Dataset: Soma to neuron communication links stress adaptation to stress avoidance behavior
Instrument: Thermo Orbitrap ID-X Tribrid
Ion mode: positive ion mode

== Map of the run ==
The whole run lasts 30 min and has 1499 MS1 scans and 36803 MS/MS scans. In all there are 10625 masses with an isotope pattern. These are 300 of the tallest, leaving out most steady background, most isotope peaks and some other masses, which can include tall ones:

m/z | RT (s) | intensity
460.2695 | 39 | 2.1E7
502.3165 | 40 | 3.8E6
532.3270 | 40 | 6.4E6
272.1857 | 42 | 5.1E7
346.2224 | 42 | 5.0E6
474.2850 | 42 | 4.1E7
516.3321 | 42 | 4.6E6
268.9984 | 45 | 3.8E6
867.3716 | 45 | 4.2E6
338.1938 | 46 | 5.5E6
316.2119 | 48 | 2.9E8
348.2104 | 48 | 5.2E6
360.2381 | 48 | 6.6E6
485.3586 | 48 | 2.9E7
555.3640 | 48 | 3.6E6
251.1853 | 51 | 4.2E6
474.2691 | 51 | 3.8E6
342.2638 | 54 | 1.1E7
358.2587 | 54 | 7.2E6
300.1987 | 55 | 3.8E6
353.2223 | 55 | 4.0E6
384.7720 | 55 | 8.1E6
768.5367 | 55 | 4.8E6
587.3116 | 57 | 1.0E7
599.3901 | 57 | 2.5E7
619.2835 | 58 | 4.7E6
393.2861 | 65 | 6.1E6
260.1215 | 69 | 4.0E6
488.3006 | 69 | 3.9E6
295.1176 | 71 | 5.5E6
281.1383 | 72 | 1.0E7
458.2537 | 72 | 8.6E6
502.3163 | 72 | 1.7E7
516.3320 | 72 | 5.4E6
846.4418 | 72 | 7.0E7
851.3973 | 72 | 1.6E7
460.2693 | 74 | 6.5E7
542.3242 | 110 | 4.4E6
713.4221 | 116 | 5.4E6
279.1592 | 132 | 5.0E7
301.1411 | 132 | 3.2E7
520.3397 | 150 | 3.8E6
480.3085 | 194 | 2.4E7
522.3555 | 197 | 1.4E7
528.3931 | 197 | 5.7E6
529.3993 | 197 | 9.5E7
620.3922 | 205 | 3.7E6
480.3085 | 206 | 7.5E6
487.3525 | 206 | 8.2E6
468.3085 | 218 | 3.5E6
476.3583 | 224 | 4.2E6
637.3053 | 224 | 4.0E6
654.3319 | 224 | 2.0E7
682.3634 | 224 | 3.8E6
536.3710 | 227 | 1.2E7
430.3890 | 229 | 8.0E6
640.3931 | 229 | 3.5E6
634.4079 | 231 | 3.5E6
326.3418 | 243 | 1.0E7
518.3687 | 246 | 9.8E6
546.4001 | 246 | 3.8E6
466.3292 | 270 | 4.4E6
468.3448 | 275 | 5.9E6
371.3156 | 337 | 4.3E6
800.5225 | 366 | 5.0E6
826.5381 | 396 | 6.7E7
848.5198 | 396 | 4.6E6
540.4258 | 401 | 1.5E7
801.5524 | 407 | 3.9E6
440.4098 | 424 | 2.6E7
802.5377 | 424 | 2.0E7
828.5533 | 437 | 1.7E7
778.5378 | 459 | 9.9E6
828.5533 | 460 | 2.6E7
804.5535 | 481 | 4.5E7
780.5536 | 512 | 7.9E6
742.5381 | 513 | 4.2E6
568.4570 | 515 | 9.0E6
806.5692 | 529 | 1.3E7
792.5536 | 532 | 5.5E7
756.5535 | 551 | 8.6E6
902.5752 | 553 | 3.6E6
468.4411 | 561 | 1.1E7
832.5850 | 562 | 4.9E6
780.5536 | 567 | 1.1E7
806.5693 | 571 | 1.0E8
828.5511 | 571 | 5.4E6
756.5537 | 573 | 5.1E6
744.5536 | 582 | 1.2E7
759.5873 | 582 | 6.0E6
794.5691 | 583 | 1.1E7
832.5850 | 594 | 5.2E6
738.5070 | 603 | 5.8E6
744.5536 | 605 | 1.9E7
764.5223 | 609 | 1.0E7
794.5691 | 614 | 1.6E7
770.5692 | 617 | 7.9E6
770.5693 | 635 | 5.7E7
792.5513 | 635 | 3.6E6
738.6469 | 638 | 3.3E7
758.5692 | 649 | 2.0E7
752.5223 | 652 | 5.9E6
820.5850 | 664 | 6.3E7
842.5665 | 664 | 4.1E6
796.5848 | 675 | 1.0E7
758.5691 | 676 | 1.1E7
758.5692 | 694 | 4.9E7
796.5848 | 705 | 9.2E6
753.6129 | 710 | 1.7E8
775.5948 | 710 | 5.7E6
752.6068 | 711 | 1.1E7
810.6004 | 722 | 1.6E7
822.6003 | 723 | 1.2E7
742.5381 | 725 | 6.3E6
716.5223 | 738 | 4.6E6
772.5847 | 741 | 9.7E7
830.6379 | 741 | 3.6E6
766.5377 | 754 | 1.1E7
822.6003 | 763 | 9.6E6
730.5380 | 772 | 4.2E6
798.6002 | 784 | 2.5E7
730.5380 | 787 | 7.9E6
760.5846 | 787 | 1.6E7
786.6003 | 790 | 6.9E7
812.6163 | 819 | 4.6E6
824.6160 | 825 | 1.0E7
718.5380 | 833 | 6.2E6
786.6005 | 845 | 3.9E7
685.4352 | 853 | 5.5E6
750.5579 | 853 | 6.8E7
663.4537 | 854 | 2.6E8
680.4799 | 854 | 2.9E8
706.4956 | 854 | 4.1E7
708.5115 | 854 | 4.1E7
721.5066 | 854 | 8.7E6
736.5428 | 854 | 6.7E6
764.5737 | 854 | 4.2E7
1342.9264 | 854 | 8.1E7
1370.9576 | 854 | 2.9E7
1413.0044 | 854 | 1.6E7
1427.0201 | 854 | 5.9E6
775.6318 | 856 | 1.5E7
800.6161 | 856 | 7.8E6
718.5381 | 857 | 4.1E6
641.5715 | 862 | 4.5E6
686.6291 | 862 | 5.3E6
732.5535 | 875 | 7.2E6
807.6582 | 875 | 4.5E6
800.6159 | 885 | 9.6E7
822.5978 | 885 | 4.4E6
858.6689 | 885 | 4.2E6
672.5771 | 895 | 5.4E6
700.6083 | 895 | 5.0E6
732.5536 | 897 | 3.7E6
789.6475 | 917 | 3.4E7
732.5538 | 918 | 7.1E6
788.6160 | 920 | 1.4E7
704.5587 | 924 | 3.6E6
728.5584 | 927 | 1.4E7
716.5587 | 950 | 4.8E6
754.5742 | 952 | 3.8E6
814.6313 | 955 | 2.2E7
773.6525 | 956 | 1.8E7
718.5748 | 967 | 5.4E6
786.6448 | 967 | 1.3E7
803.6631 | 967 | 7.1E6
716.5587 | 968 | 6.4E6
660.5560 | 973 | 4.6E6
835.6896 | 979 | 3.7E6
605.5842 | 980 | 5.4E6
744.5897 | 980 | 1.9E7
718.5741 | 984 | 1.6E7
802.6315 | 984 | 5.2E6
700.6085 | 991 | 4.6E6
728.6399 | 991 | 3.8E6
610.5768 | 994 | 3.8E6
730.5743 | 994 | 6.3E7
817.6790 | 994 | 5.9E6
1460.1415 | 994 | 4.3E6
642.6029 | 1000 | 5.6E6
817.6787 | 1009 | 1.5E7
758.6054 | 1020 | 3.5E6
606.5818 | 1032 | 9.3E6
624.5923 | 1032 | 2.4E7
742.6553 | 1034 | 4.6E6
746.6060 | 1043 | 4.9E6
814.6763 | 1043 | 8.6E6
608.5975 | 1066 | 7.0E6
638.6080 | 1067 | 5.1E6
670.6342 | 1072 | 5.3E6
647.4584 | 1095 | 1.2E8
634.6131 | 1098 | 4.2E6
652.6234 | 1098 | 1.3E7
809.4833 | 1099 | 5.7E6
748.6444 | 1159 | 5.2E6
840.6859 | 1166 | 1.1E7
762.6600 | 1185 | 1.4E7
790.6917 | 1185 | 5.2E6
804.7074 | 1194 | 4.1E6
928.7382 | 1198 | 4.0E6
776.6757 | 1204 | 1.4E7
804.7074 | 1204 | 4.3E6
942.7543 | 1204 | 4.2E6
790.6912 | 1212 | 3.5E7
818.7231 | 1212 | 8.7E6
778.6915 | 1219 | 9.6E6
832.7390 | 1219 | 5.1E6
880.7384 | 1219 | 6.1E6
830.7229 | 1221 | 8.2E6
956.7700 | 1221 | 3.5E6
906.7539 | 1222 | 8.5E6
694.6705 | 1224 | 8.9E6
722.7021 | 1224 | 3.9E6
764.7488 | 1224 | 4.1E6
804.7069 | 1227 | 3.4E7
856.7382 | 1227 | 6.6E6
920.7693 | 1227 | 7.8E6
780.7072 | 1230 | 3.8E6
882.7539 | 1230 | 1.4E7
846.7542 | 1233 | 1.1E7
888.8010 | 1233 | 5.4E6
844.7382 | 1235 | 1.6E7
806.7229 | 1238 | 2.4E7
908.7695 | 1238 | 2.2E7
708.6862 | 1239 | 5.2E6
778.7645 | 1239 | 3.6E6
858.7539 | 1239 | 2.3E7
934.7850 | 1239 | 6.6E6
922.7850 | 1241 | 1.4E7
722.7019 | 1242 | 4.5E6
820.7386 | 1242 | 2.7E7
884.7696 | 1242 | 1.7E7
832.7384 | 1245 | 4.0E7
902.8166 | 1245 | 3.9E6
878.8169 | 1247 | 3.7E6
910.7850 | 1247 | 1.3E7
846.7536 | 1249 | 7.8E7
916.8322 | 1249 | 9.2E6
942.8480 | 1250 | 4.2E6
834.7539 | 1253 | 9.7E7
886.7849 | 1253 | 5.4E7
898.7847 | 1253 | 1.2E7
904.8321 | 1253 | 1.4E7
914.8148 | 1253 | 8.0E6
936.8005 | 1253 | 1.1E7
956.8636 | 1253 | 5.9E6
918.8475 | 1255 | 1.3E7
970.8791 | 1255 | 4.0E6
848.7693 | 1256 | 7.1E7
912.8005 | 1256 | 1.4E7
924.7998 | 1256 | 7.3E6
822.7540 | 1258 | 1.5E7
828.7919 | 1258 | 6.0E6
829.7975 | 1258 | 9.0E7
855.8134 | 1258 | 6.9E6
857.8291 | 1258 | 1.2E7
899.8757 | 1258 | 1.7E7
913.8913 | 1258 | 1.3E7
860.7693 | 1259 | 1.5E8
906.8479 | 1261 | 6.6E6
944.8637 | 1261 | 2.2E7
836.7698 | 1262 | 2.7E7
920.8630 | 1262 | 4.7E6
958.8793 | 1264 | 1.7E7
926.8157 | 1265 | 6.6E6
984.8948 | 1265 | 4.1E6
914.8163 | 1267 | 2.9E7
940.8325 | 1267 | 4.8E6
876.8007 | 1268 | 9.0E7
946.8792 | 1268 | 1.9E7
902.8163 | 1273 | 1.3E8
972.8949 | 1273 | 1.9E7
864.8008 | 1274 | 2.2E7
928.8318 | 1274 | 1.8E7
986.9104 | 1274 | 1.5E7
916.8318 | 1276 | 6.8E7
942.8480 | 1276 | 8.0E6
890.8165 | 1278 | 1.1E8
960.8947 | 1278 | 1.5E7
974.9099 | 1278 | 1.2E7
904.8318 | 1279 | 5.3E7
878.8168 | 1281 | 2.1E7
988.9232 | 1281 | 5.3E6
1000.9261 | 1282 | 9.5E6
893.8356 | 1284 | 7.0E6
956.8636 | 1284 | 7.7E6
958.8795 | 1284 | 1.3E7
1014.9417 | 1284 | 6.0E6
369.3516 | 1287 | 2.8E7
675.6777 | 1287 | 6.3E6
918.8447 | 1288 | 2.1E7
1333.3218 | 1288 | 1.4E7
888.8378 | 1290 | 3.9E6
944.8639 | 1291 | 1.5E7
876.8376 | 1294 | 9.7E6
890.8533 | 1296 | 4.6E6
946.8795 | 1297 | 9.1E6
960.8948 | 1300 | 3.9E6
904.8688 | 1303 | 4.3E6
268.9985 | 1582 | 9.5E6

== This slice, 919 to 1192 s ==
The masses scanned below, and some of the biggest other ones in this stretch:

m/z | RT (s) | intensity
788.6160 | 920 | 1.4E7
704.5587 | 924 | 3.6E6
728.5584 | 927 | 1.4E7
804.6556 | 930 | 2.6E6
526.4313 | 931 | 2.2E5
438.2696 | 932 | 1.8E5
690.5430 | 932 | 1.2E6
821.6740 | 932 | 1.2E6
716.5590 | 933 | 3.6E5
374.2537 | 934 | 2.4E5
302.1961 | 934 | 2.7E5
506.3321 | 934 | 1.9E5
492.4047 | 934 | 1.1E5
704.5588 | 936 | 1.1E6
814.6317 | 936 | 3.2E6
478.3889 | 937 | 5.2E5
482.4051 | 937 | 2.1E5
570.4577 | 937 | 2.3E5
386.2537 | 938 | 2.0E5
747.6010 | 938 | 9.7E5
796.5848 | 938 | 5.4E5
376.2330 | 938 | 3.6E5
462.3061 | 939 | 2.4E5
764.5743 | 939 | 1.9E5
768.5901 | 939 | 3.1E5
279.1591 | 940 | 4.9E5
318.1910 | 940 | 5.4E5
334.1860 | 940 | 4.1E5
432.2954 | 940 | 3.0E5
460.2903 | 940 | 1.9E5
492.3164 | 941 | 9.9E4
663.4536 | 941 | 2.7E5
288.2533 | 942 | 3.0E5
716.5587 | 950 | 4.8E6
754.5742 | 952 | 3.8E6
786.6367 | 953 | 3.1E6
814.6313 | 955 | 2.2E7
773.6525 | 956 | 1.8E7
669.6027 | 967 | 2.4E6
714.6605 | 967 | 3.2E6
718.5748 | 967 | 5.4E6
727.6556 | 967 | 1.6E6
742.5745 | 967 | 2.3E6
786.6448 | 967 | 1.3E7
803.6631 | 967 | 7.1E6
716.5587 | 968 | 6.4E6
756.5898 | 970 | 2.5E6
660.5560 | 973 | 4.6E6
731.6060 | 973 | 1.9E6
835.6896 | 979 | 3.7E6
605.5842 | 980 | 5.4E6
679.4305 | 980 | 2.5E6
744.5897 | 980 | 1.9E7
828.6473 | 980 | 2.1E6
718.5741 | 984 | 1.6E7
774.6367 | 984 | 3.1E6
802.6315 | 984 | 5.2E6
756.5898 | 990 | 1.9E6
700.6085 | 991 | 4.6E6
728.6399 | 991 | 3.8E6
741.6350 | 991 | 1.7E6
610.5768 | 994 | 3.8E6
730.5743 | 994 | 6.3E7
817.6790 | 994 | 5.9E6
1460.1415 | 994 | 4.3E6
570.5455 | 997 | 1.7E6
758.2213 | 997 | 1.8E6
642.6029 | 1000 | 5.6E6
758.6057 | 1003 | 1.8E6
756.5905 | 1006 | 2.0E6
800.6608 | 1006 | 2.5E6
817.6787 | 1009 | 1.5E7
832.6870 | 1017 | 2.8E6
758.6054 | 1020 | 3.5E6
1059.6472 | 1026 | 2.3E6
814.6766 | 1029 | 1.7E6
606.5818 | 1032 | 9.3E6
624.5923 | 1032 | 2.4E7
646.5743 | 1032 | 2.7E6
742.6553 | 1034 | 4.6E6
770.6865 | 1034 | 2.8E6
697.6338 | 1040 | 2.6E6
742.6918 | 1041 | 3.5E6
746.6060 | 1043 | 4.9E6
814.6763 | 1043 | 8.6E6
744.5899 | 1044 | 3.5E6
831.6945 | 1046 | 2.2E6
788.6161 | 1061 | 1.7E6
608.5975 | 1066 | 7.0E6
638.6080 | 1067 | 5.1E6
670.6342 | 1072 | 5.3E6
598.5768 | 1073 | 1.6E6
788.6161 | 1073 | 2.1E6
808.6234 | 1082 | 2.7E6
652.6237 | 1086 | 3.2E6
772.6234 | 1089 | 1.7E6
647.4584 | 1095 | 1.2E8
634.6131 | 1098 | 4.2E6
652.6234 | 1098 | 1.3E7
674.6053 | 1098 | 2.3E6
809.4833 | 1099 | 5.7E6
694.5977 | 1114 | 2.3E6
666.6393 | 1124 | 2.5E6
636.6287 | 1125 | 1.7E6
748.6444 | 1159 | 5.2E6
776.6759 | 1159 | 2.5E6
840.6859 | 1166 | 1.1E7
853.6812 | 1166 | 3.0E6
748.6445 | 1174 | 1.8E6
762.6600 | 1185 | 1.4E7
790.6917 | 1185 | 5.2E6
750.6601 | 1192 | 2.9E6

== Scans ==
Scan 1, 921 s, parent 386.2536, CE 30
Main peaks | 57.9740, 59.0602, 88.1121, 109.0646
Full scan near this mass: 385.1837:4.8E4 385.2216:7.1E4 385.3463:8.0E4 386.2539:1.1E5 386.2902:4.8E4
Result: Tentative composition C20H36NO6+. A better scan would help confirm this. Estimated probability 0.74.
Peaks: m/z 109.0646 C7H9O+; m/z 88.1121 C5H14N+

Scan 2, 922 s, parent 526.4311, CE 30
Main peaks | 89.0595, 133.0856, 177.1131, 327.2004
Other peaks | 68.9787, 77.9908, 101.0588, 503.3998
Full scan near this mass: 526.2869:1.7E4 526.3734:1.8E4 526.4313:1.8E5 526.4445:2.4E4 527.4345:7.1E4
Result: C27H60NO8+; most likely C27H56O8 as [M+NH4]+. No structure assigned. Estimated probability 0.96. Class: Organooxygen compounds.
Chance of each structure for C27H56O8 [M+NH4]+: 19% CCCCCCCCCCCCCOCCOCCOCCOCCOCCOCCOCCO; 10% CCCCCCCCCCCC(C)OCCOCCOCCOCCOCCOCCOCCO (in silico); 71% not listed
Peaks: m/z 327.2004 C14H31O8+; m/z 101.0588 C5H9O2+

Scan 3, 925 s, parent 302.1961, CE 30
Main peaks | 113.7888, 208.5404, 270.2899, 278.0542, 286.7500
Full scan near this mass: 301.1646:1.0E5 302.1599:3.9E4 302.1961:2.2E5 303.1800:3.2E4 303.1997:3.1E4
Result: Tentative composition C15H28NO5+. A better scan would help confirm this. Much of the strong signal is not assigned to this ion.

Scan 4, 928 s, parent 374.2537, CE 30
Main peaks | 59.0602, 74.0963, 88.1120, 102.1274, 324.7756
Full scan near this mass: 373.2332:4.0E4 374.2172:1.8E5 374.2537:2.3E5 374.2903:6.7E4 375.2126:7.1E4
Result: Tentative composition C19H36NO6+. A better scan would help confirm this. Estimated probability 0.88. The spectrum may be mixed.
Peaks: m/z 102.1274 C6H16N+; m/z 88.1120 C5H14N+; m/z 74.0963 C4H12N+

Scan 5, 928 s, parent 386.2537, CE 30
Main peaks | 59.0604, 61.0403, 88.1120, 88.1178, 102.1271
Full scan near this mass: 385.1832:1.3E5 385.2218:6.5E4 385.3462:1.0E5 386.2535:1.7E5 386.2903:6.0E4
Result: Tentative composition C20H36NO6+. A better scan would help confirm this. Estimated probability 0.74. The spectrum may be mixed.
Peaks: m/z 102.1271 C6H16N+; m/z 88.1120 C5H14N+

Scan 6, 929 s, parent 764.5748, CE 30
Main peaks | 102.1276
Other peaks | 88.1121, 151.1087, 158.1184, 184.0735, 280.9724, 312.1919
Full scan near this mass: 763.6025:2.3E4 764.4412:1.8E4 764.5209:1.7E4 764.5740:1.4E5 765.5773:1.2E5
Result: Low-mass fragments fit 102.1276 C6H16N+, 88.1121 C5H14N+. Formula: undetermined. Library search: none.

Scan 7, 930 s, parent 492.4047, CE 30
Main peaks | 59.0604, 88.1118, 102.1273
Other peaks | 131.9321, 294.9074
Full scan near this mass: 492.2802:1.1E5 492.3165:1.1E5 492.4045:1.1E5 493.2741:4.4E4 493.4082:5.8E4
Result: Low-mass fragments fit 102.1273 C6H16N+, 88.1118 C5H14N+, 59.0604 C2H7N2+. Formula: undetermined. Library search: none. The spectrum may be mixed.

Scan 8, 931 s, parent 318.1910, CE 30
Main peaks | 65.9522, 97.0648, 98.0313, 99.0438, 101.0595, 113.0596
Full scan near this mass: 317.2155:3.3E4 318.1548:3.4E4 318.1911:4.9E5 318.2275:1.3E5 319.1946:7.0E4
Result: Tentative composition C15H28NO6+. Estimated probability 0.87.
Peaks: m/z 113.0596 C6H9O2+; m/z 101.0595 C5H9O2+; m/z 99.0438 C5H7O2+; m/z 97.0648 C6H9O+

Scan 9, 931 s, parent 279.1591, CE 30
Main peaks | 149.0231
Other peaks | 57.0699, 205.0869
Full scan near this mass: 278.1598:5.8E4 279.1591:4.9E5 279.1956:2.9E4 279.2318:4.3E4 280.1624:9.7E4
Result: C16H23O4+; most likely C16H22O4 as [M+H]+. No structure assigned. Estimated probability 0.79. Class: Benzene and substituted derivatives.
Chance of each structure for C16H22O4 [M+H]+: 32% Dibutyl phthalate, CCCCOC(=O)c1ccccc1C(=O)OCCCC; 8% Butyl isobutyl phthalate, CCCCOC(=O)c1ccccc1C(=O)OCC(C)C; 5% Octyl hydrogen phthalate, CCCCCCCCOC(=O)c1ccccc1C(=O)O; 4% Diisobutyl phthalate, CC(C)COC(=O)c1ccccc1C(=O)OCC(C)C; 51% not listed
Peaks: m/z 149.0231 C8H5O3+; m/z 57.0699 C4H9+

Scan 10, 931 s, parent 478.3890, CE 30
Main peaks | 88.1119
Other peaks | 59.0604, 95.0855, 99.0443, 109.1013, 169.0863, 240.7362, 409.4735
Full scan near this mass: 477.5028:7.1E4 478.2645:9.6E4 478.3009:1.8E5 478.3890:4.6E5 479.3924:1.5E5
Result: Tentative composition C29H52NO4+. Estimated probability 0.76.
Peaks: m/z 169.0863 C9H13O3+; m/z 109.1013 C8H13+; m/z 99.0443 C5H7O2+; m/z 95.0855 C7H11+; m/z 88.1119 C5H14N+

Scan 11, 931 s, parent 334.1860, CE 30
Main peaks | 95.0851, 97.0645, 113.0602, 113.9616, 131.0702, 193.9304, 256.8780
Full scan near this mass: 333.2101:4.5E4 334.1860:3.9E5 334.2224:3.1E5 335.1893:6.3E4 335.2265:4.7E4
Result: C15H28NO7+; most likely C15H24O7 as [M+NH4]+. No structure assigned. A better scan would help confirm this. Estimated probability 0.75.
Peaks: m/z 131.0702 C6H11O3+; m/z 113.0602 C6H9O2+; m/z 97.0645 C6H9O+; m/z 95.0851 C7H11+

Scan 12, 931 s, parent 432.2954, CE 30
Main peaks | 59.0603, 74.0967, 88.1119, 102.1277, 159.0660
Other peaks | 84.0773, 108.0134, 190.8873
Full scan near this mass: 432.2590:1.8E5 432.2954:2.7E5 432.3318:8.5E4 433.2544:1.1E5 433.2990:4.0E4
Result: Tentative composition C22H42NO7+. A better scan would help confirm this. Estimated probability 0.83. The spectrum may be mixed.
Peaks: m/z 102.1277 C6H16N+; m/z 88.1119 C5H14N+; m/z 74.0967 C4H12N+

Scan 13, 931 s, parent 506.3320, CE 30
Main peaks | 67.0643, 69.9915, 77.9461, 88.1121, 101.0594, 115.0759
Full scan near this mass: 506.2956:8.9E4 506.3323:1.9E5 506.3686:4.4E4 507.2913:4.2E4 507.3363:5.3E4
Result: Low-mass fragments fit 101.0594 C5H9O2+, 88.1121 C5H14N+. Candidate ion formulas, none certain: C25H48NO9+, score 0.42. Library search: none.

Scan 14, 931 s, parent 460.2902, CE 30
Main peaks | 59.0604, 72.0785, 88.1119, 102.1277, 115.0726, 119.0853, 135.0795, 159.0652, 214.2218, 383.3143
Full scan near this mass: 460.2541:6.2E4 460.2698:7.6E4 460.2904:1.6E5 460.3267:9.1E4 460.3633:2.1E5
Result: Tentative composition C23H42NO8+. The call may need more than this one scan. Estimated probability 0.72. The spectrum may be mixed.
Peaks: m/z 159.0652 C7H11O4+; m/z 135.0795 C9H11O+; m/z 119.0853 C9H11+

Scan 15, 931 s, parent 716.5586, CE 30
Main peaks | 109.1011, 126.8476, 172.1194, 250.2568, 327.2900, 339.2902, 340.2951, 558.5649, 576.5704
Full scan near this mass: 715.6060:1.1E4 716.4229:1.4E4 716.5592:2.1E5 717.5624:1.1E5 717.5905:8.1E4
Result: Composition C40H79NO7P+; not identified further.

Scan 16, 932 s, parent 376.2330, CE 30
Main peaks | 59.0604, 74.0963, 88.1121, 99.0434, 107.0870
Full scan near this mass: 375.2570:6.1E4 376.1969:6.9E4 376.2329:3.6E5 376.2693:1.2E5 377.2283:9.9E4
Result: Tentative composition C18H34NO7+. A better scan would help confirm this. Estimated probability 0.85.
Peaks: m/z 99.0434 C5H7O2+; m/z 88.1121 C5H14N+; m/z 74.0963 C4H12N+

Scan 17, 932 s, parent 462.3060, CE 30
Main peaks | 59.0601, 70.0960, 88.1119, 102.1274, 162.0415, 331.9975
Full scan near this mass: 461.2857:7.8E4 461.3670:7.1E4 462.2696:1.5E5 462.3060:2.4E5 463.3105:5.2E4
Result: Low-mass fragments fit 102.1274 C6H16N+, 88.1119 C5H14N+, 59.0601 C2H7N2+. Formula: undetermined. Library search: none. The spectrum may be mixed.

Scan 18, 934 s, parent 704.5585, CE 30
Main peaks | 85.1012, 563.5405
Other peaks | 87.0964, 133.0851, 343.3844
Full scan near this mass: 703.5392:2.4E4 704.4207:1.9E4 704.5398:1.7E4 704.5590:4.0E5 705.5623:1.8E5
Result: Composition C39H79NO7P+; not identified further. Estimated probability 0.92. Class: Glycerophospholipids.
Peaks: m/z 563.5405 C37H71O3+; m/z 85.1012 C6H13+

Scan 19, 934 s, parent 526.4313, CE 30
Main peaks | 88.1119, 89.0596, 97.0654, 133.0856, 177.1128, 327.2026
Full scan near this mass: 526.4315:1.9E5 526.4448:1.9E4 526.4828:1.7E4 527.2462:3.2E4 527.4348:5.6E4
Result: Composition C27H60NO8+; not identified further. Estimated probability 0.99. Class: Organooxygen compounds.
Peaks: m/z 97.0654 C6H9O+

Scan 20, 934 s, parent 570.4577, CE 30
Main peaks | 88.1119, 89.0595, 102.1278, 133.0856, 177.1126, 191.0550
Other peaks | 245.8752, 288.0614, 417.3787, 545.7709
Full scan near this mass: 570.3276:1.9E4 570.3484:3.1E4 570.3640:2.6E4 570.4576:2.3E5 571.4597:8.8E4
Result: Composition C29H64NO9+; not identified further. Estimated probability 0.97. Class: Organooxygen compounds.
Peaks: m/z 191.0550 C7H11O6+; m/z 177.1126 C8H17O4+; m/z 133.0856 C6H13O3+; m/z 89.0595 C4H9O2+

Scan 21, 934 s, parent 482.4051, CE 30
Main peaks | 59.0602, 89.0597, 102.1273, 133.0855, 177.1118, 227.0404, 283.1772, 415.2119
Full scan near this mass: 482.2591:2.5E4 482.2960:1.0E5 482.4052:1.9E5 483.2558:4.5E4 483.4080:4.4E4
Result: C25H56NO7+; most likely C25H52O7 as [M+NH4]+. No structure assigned. Estimated probability 0.91. Class: Organooxygen compounds.
Chance of each structure for C25H52O7 [M+NH4]+: 28% CCCCCCCCCCCCCOCCOCCOCCOCCOCCOCCO; 6% CCCCCCCCCCCC(C)OCCOCCOCCOCCOCCOCCO (in silico); 66% not listed

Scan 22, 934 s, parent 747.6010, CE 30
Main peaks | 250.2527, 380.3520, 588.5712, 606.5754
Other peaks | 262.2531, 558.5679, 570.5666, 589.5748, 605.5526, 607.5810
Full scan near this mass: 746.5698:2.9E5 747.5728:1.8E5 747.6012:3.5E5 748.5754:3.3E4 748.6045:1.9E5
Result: C41H84N2O7P+; most likely C41H83N2O7P as [M+H]+. No structure assigned. Estimated probability 0.98. Class: Organic phosphoric acids and derivatives.
Peaks: m/z 588.5712 C39H74NO2+; m/z 380.3520 C24H46NO2+; m/z 262.2531 C18H32N+; m/z 250.2527 C17H32N+

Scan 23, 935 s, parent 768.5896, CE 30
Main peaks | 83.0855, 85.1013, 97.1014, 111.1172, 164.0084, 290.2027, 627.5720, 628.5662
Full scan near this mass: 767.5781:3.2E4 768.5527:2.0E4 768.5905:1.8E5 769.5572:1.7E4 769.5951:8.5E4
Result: Composition C44H83NO7P+; not identified further. Estimated probability 0.94. Class: Glycerophospholipids.
Peaks: m/z 628.5662 C41H74NO3+; m/z 627.5720 C42H75O3+; m/z 111.1172 C8H15+; m/z 97.1014 C7H13+; m/z 85.1013 C6H13+; m/z 83.0855 C6H11+

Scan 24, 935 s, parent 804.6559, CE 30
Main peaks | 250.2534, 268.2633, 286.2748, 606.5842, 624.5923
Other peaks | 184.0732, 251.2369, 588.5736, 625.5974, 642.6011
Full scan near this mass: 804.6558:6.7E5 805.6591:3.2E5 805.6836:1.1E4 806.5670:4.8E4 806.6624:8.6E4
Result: [M+H]+ of HexCer 39:0;O4, C45H89NO10. Estimated probability 0.99.
Peaks: m/z 642.6011 C39H80NO5+; m/z 624.5923 C39H78NO4+; m/z 268.2633 C17H34NO+; m/z 251.2369 C17H31O+; m/z 250.2534 C17H32N+

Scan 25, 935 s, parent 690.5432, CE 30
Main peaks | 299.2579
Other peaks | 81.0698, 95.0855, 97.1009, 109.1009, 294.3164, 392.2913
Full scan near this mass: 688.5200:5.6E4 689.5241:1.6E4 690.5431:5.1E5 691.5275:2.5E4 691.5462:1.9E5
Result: C38H77NO7P+; most likely C38H76NO7P as [M+H]+. No structure assigned. Estimated probability 0.99. Class: Glycerophospholipids.
Peaks: m/z 392.2913 C20H43NO4P+; m/z 299.2579 C18H35O3+; m/z 109.1009 C8H13+; m/z 97.1009 C7H13+; m/z 95.0855 C7H11+; m/z 81.0698 C6H9+

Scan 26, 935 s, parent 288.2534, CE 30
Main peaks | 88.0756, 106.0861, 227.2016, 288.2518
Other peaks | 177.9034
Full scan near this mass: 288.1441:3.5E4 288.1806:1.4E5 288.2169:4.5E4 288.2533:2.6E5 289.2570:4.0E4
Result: [M+H]+ of C16H33NO3: Lauryl diethanolamide, CCCCCCCCCCCC(=O)N(CCO)CCO, or an isomer much like it. Estimated probability 0.99. Class: Fatty Acyls.
Chance of each structure for C16H33NO3 [M+H]+: 16% Lauryl diethanolamide, CCCCCCCCCCCC(=O)N(CCO)CCO; 84% not listed
Peaks: m/z 288.2518 C16H34NO3+ (precursor); m/z 106.0861 C4H12NO2+; m/z 88.0756 C4H10NO+

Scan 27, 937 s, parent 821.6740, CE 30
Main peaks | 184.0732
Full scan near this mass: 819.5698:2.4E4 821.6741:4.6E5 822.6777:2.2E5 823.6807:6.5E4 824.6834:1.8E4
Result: Composition C45H94N2O8P+; not identified further. Estimated probability 0.98. Class: Glycerophospholipids.
Peaks: m/z 184.0732 C5H15NO4P+

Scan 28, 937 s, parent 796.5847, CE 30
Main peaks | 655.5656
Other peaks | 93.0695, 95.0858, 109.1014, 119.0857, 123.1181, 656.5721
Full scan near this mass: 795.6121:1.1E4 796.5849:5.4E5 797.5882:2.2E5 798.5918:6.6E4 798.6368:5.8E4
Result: [M+H]+ of PE 40:4, C45H82NO8P (rule-based lipid annotation).
Peaks: m/z 656.5721 C39H79NO4P+; m/z 655.5656 C43H75O4+; m/z 119.0857 C9H11+; m/z 109.1014 C8H13+; m/z 95.0858 C7H11+; m/z 93.0695 C7H9+

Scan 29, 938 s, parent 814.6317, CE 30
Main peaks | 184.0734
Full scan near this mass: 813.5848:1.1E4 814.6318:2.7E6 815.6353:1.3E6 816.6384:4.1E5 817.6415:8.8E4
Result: C46H89NO8P+; most likely C46H88NO8P as [M+H]+. No structure assigned. Estimated probability 1.00. Class: Glycerophospholipids.
Peaks: m/z 184.0734 C5H15NO4P+

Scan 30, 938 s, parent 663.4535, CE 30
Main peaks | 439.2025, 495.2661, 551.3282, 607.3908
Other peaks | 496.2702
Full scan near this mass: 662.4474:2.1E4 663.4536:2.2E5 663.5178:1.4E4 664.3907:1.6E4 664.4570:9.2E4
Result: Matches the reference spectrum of Tris(2,4-di-tert-butylphenyl)phosphate. Formula C42H63O4P, ion [M+H]+, structure CC(C)(C)c1ccc(OP(=O)(Oc2ccc(C(C)(C)C)cc2C(C)(C)C)Oc2ccc(C(C)(C)C)cc2C(C)(C)C)c(C(C)(C)C)c1. Compound class: Organic acids and derivatives > Organic phosphoric acids and derivatives.
Peaks: m/z 607.3908 C38H56O4P+ (loss of C4H8); m/z 551.3282 C34H48O4P+; m/z 495.2661 C30H40O4P+; m/z 439.2025 C26H32O4P+

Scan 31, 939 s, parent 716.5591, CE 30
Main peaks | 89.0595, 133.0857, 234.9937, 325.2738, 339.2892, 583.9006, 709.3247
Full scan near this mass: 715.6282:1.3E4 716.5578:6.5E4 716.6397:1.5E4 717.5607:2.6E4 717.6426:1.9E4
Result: Composition C40H79NO7P+; not identified further. Estimated probability 0.95. Class: Glycerophospholipids.
Peaks: m/z 339.2892 C21H39O3+; m/z 325.2738 C20H37O3+

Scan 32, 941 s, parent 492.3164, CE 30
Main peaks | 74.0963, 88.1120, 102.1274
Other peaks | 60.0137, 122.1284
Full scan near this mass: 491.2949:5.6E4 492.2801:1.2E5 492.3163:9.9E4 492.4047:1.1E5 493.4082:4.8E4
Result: Low-mass fragments fit 102.1274 C6H16N+, 88.1120 C5H14N+, 74.0963 C4H12N+. Candidate ion formulas, none certain: C24H46NO9+, score 0.61. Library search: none. The spectrum may be mixed.

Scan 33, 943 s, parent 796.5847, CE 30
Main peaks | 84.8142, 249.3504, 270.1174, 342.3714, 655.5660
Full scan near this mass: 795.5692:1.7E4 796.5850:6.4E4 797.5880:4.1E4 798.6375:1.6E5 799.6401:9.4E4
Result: Composition C45H83NO8P+; not identified further.

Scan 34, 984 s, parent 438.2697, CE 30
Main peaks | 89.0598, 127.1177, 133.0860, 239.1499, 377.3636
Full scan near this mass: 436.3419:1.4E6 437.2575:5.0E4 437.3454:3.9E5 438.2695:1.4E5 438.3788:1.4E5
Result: Tentative composition C20H40NO9+. The call may need more than this one scan. Estimated probability 0.76. The spectrum may be mixed.
Peaks: m/z 133.0860 C6H13O3+; m/z 89.0598 C4H9O2+

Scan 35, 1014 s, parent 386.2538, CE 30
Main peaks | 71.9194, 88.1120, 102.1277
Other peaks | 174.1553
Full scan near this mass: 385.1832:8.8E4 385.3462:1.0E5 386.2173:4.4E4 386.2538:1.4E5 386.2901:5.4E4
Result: Tentative composition C20H36NO6+. This ion alone may not settle the call. Estimated probability 0.70. The spectrum may be mixed.
Peaks: m/z 102.1277 C6H16N+; m/z 88.1120 C5H14N+

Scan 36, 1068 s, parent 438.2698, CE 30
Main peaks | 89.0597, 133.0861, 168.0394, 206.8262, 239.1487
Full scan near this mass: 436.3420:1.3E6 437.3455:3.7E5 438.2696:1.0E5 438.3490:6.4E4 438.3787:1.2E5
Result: Tentative composition C20H40NO9+. The call may need more than this one scan. Estimated probability 0.78. The spectrum may be mixed.
Peaks: m/z 239.1487 C10H23O6+; m/z 133.0861 C6H13O3+; m/z 89.0597 C4H9O2+

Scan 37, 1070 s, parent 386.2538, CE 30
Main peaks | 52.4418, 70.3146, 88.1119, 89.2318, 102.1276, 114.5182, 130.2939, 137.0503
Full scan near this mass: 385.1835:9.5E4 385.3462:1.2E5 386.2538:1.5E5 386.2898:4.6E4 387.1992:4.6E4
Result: Tentative composition C20H36NO6+. A better scan would help confirm this. Estimated probability 0.77. The spectrum may be mixed.
Peaks: m/z 102.1276 C6H16N+; m/z 88.1119 C5H14N+

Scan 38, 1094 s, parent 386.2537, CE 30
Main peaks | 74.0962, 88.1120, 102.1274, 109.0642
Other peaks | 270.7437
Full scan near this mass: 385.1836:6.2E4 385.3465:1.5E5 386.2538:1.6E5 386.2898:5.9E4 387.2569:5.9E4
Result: Tentative composition C20H36NO6+. Estimated probability 0.66. The spectrum may be mixed.
Peaks: m/z 109.0642 C7H9O+; m/z 102.1274 C6H16N+; m/z 88.1120 C5H14N+; m/z 74.0962 C4H12N+

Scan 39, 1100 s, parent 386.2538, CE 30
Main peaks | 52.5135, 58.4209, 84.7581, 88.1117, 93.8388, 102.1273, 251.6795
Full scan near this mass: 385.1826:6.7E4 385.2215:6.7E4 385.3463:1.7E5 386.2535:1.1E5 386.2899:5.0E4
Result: Tentative composition C20H36NO6+. A better scan would help confirm this. Estimated probability 0.88. The spectrum may be mixed.
Peaks: m/z 102.1273 C6H16N+; m/z 88.1117 C5H14N+

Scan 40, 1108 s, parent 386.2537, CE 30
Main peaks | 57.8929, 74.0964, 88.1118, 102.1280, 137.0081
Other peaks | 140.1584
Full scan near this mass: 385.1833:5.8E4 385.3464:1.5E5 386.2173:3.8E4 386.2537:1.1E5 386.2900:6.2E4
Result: Tentative composition C20H36NO6+. Estimated probability 0.62. The spectrum may be mixed.
Peaks: m/z 137.0081 C3H5O6+; m/z 102.1280 C6H16N+; m/z 88.1118 C5H14N+; m/z 74.0964 C4H12N+

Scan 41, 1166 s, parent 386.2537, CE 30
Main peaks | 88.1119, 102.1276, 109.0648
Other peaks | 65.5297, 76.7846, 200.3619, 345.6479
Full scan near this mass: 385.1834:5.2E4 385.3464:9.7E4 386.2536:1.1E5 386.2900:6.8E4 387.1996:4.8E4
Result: Tentative composition C20H36NO6+. A better scan would help confirm this. Estimated probability 0.82. The spectrum may be mixed.
Peaks: m/z 109.0648 C7H9O+; m/z 102.1276 C6H16N+; m/z 88.1119 C5H14N+

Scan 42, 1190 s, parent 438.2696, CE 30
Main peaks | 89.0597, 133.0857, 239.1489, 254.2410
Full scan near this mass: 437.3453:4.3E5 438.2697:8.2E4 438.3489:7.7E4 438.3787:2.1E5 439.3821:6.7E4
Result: Tentative composition C20H40NO9+. This ion alone may not settle the call. Estimated probability 0.54. The spectrum may be mixed.
Peaks: m/z 239.1489 C10H23O6+; m/z 133.0857 C6H13O3+; m/z 89.0597 C4H9O2+

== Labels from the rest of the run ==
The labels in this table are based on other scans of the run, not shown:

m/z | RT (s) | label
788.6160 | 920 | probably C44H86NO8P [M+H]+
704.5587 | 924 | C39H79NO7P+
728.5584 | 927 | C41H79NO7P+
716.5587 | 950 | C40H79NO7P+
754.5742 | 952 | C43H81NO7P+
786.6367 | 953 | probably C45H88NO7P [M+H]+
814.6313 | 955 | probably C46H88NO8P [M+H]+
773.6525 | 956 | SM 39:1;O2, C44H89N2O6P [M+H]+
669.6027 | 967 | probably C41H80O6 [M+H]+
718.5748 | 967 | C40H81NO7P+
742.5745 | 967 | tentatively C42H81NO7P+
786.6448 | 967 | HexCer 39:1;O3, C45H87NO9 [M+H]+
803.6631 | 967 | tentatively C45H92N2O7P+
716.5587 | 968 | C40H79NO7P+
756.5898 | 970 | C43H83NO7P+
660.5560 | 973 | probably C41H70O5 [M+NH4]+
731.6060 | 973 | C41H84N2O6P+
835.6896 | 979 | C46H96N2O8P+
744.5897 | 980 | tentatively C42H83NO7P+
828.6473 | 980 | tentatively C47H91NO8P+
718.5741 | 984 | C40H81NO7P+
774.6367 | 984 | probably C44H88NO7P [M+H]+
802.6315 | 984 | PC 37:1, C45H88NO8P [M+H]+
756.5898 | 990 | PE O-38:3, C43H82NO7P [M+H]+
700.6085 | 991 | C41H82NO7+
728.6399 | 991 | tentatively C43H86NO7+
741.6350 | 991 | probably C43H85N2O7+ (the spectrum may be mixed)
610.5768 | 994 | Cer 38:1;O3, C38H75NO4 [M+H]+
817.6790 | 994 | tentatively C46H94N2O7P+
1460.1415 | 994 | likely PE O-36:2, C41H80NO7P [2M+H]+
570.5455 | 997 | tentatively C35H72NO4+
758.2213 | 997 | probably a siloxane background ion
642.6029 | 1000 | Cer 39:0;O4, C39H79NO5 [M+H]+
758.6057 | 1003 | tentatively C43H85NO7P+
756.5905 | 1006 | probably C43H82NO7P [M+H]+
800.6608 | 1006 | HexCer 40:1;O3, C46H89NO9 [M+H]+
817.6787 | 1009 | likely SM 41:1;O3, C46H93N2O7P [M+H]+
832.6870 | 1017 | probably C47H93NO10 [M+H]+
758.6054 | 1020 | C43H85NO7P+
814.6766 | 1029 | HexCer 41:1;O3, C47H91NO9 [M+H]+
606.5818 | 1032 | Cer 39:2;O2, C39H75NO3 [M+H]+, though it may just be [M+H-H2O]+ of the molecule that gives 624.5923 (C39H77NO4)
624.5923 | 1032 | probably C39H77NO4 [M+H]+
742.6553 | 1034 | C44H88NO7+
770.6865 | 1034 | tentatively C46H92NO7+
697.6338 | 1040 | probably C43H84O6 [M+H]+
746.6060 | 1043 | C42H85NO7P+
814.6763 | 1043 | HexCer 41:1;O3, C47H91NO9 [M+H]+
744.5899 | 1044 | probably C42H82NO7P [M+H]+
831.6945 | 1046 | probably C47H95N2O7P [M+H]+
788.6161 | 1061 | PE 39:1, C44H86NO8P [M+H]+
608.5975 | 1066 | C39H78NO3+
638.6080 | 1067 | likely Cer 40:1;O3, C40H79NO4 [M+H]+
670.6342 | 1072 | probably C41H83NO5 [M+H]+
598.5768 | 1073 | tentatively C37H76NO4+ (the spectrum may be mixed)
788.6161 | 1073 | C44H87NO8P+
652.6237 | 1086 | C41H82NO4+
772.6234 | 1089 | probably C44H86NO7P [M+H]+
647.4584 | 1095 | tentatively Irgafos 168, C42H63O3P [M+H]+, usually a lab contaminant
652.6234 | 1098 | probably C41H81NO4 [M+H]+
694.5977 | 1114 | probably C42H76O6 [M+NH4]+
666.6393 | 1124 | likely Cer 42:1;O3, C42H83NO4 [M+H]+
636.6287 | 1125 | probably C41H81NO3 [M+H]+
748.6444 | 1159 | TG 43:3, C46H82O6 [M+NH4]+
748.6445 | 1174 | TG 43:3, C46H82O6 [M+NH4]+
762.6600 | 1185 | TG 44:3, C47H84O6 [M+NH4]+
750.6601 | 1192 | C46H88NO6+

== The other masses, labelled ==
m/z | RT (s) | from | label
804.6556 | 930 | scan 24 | HexCer 39:0;O4, C45H89NO10 [M+H]+
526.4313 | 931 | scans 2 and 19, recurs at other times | probably C27H56O8 [M+NH4]+ (perhaps background, or a peak's tail)
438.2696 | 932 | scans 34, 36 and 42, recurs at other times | tentatively C20H40NO9+ (the spectrum may be mixed) (perhaps background, or a peak's tail)
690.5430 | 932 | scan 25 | probably C38H76NO7P [M+H]+
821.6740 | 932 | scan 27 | C45H94N2O8P+
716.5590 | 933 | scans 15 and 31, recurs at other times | probably C40H79NO7P+ (perhaps background, or a peak's tail)
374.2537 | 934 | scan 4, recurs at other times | tentatively C19H36NO6+ (the spectrum may be mixed) (perhaps background, or a peak's tail)
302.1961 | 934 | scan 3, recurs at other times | tentatively C15H28NO5+ (the spectrum may be mixed) (perhaps background, or a peak's tail)
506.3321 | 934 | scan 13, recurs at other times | unknown (perhaps background, or a peak's tail)
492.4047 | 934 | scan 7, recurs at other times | unknown (perhaps background, or a peak's tail)
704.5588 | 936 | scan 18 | C39H79NO7P+
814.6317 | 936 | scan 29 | probably C46H88NO8P [M+H]+
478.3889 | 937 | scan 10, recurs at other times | tentatively C29H52NO4+ (perhaps background, or a peak's tail)
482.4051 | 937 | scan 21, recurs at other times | probably C25H52O7 [M+NH4]+ (perhaps background, or a peak's tail)
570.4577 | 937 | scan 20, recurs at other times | C29H64NO9+ (perhaps background, or a peak's tail)
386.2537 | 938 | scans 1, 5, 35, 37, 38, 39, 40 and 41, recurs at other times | tentatively C20H36NO6+ (perhaps background, or a peak's tail)
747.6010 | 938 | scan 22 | probably C41H83N2O7P [M+H]+
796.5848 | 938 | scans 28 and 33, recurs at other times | PE 40:4, C45H82NO8P [M+H]+ (perhaps background, or a peak's tail)
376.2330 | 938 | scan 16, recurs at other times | tentatively C18H34NO7+ (perhaps background, or a peak's tail)
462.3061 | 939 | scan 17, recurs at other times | unknown (perhaps background, or a peak's tail)
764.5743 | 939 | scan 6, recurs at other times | unknown (perhaps background, or a peak's tail)
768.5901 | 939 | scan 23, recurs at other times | C44H83NO7P+ (perhaps background, or a peak's tail)
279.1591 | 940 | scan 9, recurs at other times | probably C16H22O4 [M+H]+ (perhaps background, or a peak's tail)
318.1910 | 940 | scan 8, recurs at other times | tentatively C15H28NO6+ (perhaps background, or a peak's tail)
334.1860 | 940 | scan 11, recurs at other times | probably C15H24O7 [M+NH4]+ (perhaps background, or a peak's tail)
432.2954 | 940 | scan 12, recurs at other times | tentatively C22H42NO7+ (the spectrum may be mixed) (perhaps background, or a peak's tail)
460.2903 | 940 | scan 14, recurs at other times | tentatively C23H42NO8+ (the spectrum may be mixed) (perhaps background, or a peak's tail)
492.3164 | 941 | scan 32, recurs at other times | unknown (perhaps background, or a peak's tail)
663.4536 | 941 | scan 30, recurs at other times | putatively Tris(2,4-di-tert-butylphenyl)phosphate, C42H63O4P [M+H]+, usually a lab contaminant (perhaps background, or a peak's tail)
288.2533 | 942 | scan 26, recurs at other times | Lauryl diethanolamide or an isomer, C16H33NO3 [M+H]+, usually a lab contaminant (perhaps background, or a peak's tail)
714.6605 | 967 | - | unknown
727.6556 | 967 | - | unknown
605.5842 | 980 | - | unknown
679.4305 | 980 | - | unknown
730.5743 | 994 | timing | probably [M+H]+ of the molecule that gives 1460.1415 (likely PE O-36:2)
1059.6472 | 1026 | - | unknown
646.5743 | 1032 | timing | probably [M+Na]+ of the molecule that gives 624.5923 (C39H77NO4)
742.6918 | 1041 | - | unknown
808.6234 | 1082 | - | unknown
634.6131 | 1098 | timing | probably [M+H-H2O]+ of the molecule that gives 652.6234 (C41H81NO4)
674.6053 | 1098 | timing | probably [M+Na]+ of the molecule that gives 652.6234 (C41H81NO4)
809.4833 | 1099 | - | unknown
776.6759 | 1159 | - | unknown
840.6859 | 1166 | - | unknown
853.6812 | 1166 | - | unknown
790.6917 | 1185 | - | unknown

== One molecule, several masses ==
- At 994 s, 2 masses probably come from one molecule, likely PE O-36:2 (C41H80NO7P): 1460.1415 [2M+H]+ and 730.5743 [M+H]+.
- At 1032 s, 2 masses probably come from one molecule, C39H77NO4: 624.5923 [M+H]+ and 646.5743 [M+Na]+.
- At 1098 s, 3 masses probably come from one molecule, C41H81NO4: 652.6234 [M+H]+, 674.6053 [M+Na]+ and 634.6131 [M+H-H2O]+.